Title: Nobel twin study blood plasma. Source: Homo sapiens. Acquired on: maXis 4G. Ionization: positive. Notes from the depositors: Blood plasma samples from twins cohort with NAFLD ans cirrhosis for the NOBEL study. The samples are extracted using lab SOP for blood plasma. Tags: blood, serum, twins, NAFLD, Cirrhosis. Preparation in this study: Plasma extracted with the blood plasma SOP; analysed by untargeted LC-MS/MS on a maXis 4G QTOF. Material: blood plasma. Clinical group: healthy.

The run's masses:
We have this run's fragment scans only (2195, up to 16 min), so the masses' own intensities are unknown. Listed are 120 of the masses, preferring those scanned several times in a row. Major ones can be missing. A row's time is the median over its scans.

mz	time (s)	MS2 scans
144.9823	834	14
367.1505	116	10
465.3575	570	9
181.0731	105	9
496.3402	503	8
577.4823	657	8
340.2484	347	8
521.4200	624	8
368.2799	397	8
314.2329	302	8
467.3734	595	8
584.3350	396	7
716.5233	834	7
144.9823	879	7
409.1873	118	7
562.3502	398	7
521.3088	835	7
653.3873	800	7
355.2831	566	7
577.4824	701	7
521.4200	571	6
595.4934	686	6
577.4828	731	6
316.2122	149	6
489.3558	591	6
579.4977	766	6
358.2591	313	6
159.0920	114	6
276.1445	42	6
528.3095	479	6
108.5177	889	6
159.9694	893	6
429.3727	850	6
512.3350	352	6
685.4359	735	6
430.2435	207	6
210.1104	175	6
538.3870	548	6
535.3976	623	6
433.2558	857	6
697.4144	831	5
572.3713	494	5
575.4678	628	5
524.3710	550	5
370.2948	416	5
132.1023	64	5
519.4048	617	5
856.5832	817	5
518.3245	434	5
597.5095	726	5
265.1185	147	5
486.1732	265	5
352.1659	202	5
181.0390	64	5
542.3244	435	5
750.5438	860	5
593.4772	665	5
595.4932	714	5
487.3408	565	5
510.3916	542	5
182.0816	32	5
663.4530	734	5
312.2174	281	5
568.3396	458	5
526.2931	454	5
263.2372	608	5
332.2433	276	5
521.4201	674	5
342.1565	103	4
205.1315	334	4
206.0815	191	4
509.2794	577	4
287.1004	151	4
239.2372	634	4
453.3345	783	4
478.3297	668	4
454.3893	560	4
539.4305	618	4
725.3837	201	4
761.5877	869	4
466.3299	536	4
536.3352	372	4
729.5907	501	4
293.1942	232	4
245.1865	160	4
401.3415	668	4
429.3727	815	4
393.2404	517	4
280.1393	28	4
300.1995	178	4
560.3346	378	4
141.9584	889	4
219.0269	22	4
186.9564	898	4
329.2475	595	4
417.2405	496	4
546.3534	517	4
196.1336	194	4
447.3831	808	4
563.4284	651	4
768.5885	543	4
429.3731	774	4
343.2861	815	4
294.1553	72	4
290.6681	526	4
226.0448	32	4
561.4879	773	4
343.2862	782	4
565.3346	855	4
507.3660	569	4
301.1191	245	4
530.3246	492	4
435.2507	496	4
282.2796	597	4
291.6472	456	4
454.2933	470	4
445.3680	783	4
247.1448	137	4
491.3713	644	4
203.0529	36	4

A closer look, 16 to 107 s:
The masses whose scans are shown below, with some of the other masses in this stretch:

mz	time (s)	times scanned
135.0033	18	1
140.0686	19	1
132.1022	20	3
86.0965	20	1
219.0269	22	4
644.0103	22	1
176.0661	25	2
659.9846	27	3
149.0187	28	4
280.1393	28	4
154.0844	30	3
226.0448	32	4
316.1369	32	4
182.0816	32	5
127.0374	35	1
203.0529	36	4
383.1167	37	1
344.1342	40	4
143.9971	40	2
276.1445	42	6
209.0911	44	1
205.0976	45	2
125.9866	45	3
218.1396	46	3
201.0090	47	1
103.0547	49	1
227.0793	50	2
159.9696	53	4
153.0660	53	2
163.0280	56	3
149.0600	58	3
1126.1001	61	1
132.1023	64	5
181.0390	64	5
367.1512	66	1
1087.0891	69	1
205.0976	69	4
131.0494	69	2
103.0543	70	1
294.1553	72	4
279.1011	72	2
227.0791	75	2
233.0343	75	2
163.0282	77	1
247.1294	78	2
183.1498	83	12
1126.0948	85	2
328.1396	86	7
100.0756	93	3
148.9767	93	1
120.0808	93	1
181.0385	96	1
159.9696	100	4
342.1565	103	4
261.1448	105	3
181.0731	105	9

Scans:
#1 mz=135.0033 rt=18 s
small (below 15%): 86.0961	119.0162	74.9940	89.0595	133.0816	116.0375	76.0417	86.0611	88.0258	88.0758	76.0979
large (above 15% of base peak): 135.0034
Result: Unassigned.

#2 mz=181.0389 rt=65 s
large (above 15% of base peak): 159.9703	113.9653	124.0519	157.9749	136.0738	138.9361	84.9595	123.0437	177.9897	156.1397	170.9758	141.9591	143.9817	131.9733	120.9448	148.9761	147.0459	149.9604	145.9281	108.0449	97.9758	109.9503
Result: Likely inorganic or metal-containing ion.

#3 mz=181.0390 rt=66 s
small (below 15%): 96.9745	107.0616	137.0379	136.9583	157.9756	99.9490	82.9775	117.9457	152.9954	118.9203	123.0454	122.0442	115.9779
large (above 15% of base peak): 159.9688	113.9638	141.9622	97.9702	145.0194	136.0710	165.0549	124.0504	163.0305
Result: Likely inorganic or metal-containing ion. A better scan would help confirm this.

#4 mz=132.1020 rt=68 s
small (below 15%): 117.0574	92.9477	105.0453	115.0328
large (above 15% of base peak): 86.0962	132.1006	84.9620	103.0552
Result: [M+H]+ of C6H13NO2; a weak lead is Leucine, CC(C)CC(N)C(=O)O or something close to it. Likely class: Carboxylic acids and derivatives.
Structure candidates for C6H13NO2 [M+H]+, most likely first: 0.29 Leucine, CC(C)CC(N)C(=O)O | 0.05 Isoleucine, CCC(C)C(N)C(=O)O | 0.66 none of these
Fragment ions: 132.1006 C6H14NO2+ (precursor) | 86.0962 C5H12N+ (CH2O2 lost)

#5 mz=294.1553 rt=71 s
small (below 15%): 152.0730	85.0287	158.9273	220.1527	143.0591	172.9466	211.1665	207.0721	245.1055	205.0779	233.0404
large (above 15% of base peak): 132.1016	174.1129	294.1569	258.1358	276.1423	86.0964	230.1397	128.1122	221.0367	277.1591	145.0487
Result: Neutral losses: CH2O2 + H2O to 230.1397, C6H10O5 to 132.1016. Small ions: 174.1129 C8H16NO3+, 86.0964 C5H12N+, 85.0287 C4H5O2+. Often a marker: 86.0964 (leucine or isoleucine immonium); isomers are possible.

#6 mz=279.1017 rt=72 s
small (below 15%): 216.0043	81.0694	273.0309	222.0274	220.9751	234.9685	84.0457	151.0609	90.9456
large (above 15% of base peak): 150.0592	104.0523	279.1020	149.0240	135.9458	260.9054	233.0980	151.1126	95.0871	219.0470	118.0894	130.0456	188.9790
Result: [M+H]+ of C10H18N2O5S; a weak lead is gamma-Glutamylmethionine, CSCCC(NC(=O)CCC(N)C(=O)O)C(=O)O or something close to it. Likely class: Carboxylic acids and derivatives. A better scan would help confirm this.
Structure candidates for C10H18N2O5S [M+H]+, most likely first: 0.42 gamma-Glutamylmethionine, CSCCC(NC(=O)CCC(N)C(=O)O)C(=O)O | 0.03 Glu-Met, CSCCC(NC(=O)C(N)CCC(=O)O)C(=O)O | 0.55 none of these
Fragment ions: 279.1020 C10H19N2O5S+ (precursor) | 151.1126 C10H15O+ | 150.0592 C5H12NO2S+ | 149.0240 C8H5O3+ | 104.0523 C4H10NS+ | 81.0694 C6H9+

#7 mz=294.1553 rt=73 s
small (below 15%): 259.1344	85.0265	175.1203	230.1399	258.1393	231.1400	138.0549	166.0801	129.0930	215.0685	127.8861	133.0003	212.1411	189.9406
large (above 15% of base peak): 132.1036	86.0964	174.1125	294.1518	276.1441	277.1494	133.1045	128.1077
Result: Best ion formula, uncertain: C12H24NO7+.

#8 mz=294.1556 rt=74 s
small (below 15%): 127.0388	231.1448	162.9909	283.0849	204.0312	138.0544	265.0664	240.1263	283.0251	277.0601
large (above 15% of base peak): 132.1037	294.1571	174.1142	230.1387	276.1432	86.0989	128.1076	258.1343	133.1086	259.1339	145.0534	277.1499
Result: Neutral losses: 2 H2O to 258.1343, CH2O2 + H2O to 230.1387, C6H10O5 to 132.1037. Small ions: 128.1076 C7H14NO+.

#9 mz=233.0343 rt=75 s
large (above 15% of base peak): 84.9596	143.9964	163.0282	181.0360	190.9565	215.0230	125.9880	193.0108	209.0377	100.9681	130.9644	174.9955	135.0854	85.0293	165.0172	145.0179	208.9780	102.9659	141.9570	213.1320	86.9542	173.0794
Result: Neutral losses: H2O to 215.0230.

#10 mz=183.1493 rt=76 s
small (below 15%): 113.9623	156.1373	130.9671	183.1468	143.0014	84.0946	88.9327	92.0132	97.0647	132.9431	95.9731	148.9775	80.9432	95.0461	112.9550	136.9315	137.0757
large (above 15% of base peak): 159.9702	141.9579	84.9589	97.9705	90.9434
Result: Likely inorganic or metal-containing ion. A better scan would help confirm this.

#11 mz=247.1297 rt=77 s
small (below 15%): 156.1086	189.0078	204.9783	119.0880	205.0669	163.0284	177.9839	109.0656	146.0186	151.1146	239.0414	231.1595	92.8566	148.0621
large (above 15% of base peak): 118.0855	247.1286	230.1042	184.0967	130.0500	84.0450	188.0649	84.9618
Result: Best ion formula, uncertain: C10H19N2O5+.
Structure candidates for C10H18N2O5 [M+H]+, most likely first: 0.32 2-amino-5-[[(1S)-1-carboxybutyl]amino]-5-oxopentanoic acid, CCCC(NC(=O)CCC(N)C(=O)O)C(=O)O | 0.16 gamma-glutamylvaline, CC(C)C(NC(=O)CCC(N)C(=O)O)C(=O)O | 0.52 none of these
Fragment ions: 247.1286 C10H19N2O5+ (precursor) | 184.0967 C9H14NO3+ (CH5NO2 lost) | 130.0500 C5H8NO3+ | 118.0855 C5H12NO2+ | 109.0656 C7H9O+ | 84.0450 C4H6NO+

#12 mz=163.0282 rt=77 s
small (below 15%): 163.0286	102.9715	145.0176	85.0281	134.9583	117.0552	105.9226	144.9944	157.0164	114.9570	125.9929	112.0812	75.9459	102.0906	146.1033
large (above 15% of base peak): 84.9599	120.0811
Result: Likely inorganic or metal-containing ion.

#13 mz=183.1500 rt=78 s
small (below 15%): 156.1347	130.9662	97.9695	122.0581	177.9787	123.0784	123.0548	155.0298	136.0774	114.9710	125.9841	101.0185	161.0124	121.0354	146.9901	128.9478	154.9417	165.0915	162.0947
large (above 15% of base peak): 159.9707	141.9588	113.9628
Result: Likely inorganic or metal-containing ion. A better scan would help confirm this.

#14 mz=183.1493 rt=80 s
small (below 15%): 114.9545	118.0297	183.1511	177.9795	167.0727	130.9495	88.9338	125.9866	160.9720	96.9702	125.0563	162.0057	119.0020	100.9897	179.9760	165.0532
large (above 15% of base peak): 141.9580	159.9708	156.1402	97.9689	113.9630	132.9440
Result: Likely inorganic or metal-containing ion. A better scan would help confirm this.

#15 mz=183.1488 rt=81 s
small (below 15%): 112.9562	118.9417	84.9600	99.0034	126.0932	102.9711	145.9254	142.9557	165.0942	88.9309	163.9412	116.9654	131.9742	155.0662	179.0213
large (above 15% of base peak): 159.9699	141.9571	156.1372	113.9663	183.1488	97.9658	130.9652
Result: Likely inorganic or metal-containing ion.

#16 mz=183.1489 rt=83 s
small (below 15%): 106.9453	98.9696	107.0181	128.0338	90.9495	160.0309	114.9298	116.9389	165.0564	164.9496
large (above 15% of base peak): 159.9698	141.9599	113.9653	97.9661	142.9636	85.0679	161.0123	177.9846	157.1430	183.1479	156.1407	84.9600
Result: Likely inorganic or metal-containing ion. A better scan would help confirm this.

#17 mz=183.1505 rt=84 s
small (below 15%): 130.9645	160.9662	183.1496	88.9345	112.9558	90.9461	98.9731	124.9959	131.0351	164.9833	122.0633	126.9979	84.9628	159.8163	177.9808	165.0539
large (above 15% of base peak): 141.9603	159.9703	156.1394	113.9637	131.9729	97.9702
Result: Neutral losses: HCN to 156.1394.

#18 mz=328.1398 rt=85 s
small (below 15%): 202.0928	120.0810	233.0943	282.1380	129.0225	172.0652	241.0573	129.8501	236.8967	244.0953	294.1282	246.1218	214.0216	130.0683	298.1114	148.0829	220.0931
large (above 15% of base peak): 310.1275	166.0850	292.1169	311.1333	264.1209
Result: C15H22NO7+; most likely C15H21NO7 as [M+H]+. No structure assigned.
Fragment ions: 310.1275 C15H20NO6+ (H2O lost) | 292.1169 C15H18NO5+ (2 H2O lost) | 120.0810 C8H10N+

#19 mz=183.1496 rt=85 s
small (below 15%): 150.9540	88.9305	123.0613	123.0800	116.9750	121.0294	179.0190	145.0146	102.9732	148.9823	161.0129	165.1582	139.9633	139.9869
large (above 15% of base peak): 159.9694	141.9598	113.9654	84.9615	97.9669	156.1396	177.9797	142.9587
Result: Likely inorganic or metal-containing ion. A better scan would help confirm this.

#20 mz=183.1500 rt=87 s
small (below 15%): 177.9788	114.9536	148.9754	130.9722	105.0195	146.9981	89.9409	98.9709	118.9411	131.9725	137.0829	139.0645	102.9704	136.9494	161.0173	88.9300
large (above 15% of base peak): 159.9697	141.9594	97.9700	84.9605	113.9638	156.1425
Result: Likely inorganic or metal-containing ion. A better scan would help confirm this.

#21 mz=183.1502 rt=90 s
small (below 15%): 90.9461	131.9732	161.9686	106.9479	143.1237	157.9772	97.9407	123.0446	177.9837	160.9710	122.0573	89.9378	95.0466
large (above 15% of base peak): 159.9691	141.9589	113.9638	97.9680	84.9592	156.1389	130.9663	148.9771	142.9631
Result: Likely inorganic or metal-containing ion. A better scan would help confirm this.

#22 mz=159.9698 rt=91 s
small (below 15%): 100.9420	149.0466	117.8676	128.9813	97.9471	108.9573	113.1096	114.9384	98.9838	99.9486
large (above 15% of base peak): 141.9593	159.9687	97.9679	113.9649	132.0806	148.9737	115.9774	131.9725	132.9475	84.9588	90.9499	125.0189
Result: Best ion formula, uncertain: C4H2NO4S+.

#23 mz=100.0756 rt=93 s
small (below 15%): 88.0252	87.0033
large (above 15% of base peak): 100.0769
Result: Best ion formula, uncertain: C5H10NO+. A better scan would help confirm this.

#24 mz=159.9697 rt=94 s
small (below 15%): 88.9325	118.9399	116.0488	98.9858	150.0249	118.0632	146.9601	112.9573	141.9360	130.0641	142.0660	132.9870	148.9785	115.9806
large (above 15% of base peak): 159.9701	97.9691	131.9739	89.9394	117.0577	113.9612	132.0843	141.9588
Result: Likely inorganic or metal-containing ion.

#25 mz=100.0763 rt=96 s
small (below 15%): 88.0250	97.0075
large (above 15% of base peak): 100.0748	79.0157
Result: Best ion formula, uncertain: C5H10NO+. A better scan would help confirm this.

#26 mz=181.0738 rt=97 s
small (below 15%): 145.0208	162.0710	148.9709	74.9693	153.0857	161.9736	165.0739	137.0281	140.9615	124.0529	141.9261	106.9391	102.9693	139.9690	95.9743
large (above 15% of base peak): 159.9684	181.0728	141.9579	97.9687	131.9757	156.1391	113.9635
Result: Likely inorganic or metal-containing ion. A better scan would help confirm this.

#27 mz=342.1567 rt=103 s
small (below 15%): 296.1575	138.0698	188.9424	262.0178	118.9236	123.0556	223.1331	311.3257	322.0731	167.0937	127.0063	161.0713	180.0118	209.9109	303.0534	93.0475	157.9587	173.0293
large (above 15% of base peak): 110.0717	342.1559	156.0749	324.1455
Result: Ion formula C17H20N5O3+; adduct and structure open.
Fragment ions: 342.1559 C17H20N5O3+ (precursor) | 324.1455 C17H18N5O2+ (H2O lost) | 167.0937 C7H11N4O+ | 161.0713 C9H9N2O+ | 123.0556 C6H7N2O+ | 110.0717 C5H8N3+

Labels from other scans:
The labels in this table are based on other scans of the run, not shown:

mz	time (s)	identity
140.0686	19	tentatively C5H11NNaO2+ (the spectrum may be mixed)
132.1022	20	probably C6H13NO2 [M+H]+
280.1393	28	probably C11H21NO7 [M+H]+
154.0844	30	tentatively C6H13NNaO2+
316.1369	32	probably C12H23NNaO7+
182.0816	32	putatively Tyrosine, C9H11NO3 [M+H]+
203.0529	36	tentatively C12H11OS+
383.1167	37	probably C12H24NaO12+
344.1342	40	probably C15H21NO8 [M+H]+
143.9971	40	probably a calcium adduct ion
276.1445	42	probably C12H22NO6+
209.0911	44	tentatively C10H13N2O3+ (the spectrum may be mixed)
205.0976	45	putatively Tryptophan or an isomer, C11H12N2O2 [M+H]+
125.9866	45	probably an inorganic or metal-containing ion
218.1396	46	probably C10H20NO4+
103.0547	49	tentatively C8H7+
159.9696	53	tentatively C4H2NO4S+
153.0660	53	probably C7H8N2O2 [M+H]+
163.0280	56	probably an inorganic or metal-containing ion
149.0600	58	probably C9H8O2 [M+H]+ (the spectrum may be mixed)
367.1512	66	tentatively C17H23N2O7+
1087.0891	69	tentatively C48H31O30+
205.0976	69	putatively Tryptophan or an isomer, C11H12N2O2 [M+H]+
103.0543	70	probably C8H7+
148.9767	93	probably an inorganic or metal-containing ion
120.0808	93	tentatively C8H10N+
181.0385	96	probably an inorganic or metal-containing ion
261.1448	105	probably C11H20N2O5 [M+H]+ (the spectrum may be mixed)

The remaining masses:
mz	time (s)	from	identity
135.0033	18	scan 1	unassigned
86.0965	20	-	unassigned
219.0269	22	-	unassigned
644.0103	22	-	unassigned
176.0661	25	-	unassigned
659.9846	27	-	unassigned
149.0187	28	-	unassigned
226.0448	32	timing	probably [M+2Na-H]+ of the molecule that gives 182.0816 (putatively Tyrosine)
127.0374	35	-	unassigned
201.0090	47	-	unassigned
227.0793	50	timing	probably [M+Na]+ of the molecule that gives 205.0976 (putatively Tryptophan or an isomer)
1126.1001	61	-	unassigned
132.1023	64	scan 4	tentatively Leucine or an isomer, C6H13NO2 [M+H]+
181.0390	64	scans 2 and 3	probably an inorganic or metal-containing ion
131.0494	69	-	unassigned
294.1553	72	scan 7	tentatively C12H24NO7+
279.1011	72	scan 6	tentatively gamma-Glutamylmethionine or an isomer, C10H18N2O5S [M+H]+
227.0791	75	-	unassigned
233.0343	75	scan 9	unassigned
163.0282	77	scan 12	probably an inorganic or metal-containing ion
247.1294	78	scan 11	tentatively C10H19N2O5+
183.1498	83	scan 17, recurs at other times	unassigned (perhaps background, or a peak's tail)
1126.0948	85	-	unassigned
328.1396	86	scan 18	probably C15H21NO7 [M+H]+
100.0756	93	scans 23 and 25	tentatively C5H10NO+
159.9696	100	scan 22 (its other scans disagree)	tentatively C4H2NO4S+
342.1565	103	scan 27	C17H20N5O3+
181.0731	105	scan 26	probably an inorganic or metal-containing ion

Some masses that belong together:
- At 32 s, 2 masses probably come from one molecule, putatively Tyrosine (C9H11NO3): 182.0816 [M+H]+ and 226.0448 [M+2Na-H]+.
- At 45 s, 2 masses probably come from one molecule, putatively Tryptophan or an isomer (C11H12N2O2): 205.0976 [M+H]+ and 227.0793 [M+Na]+.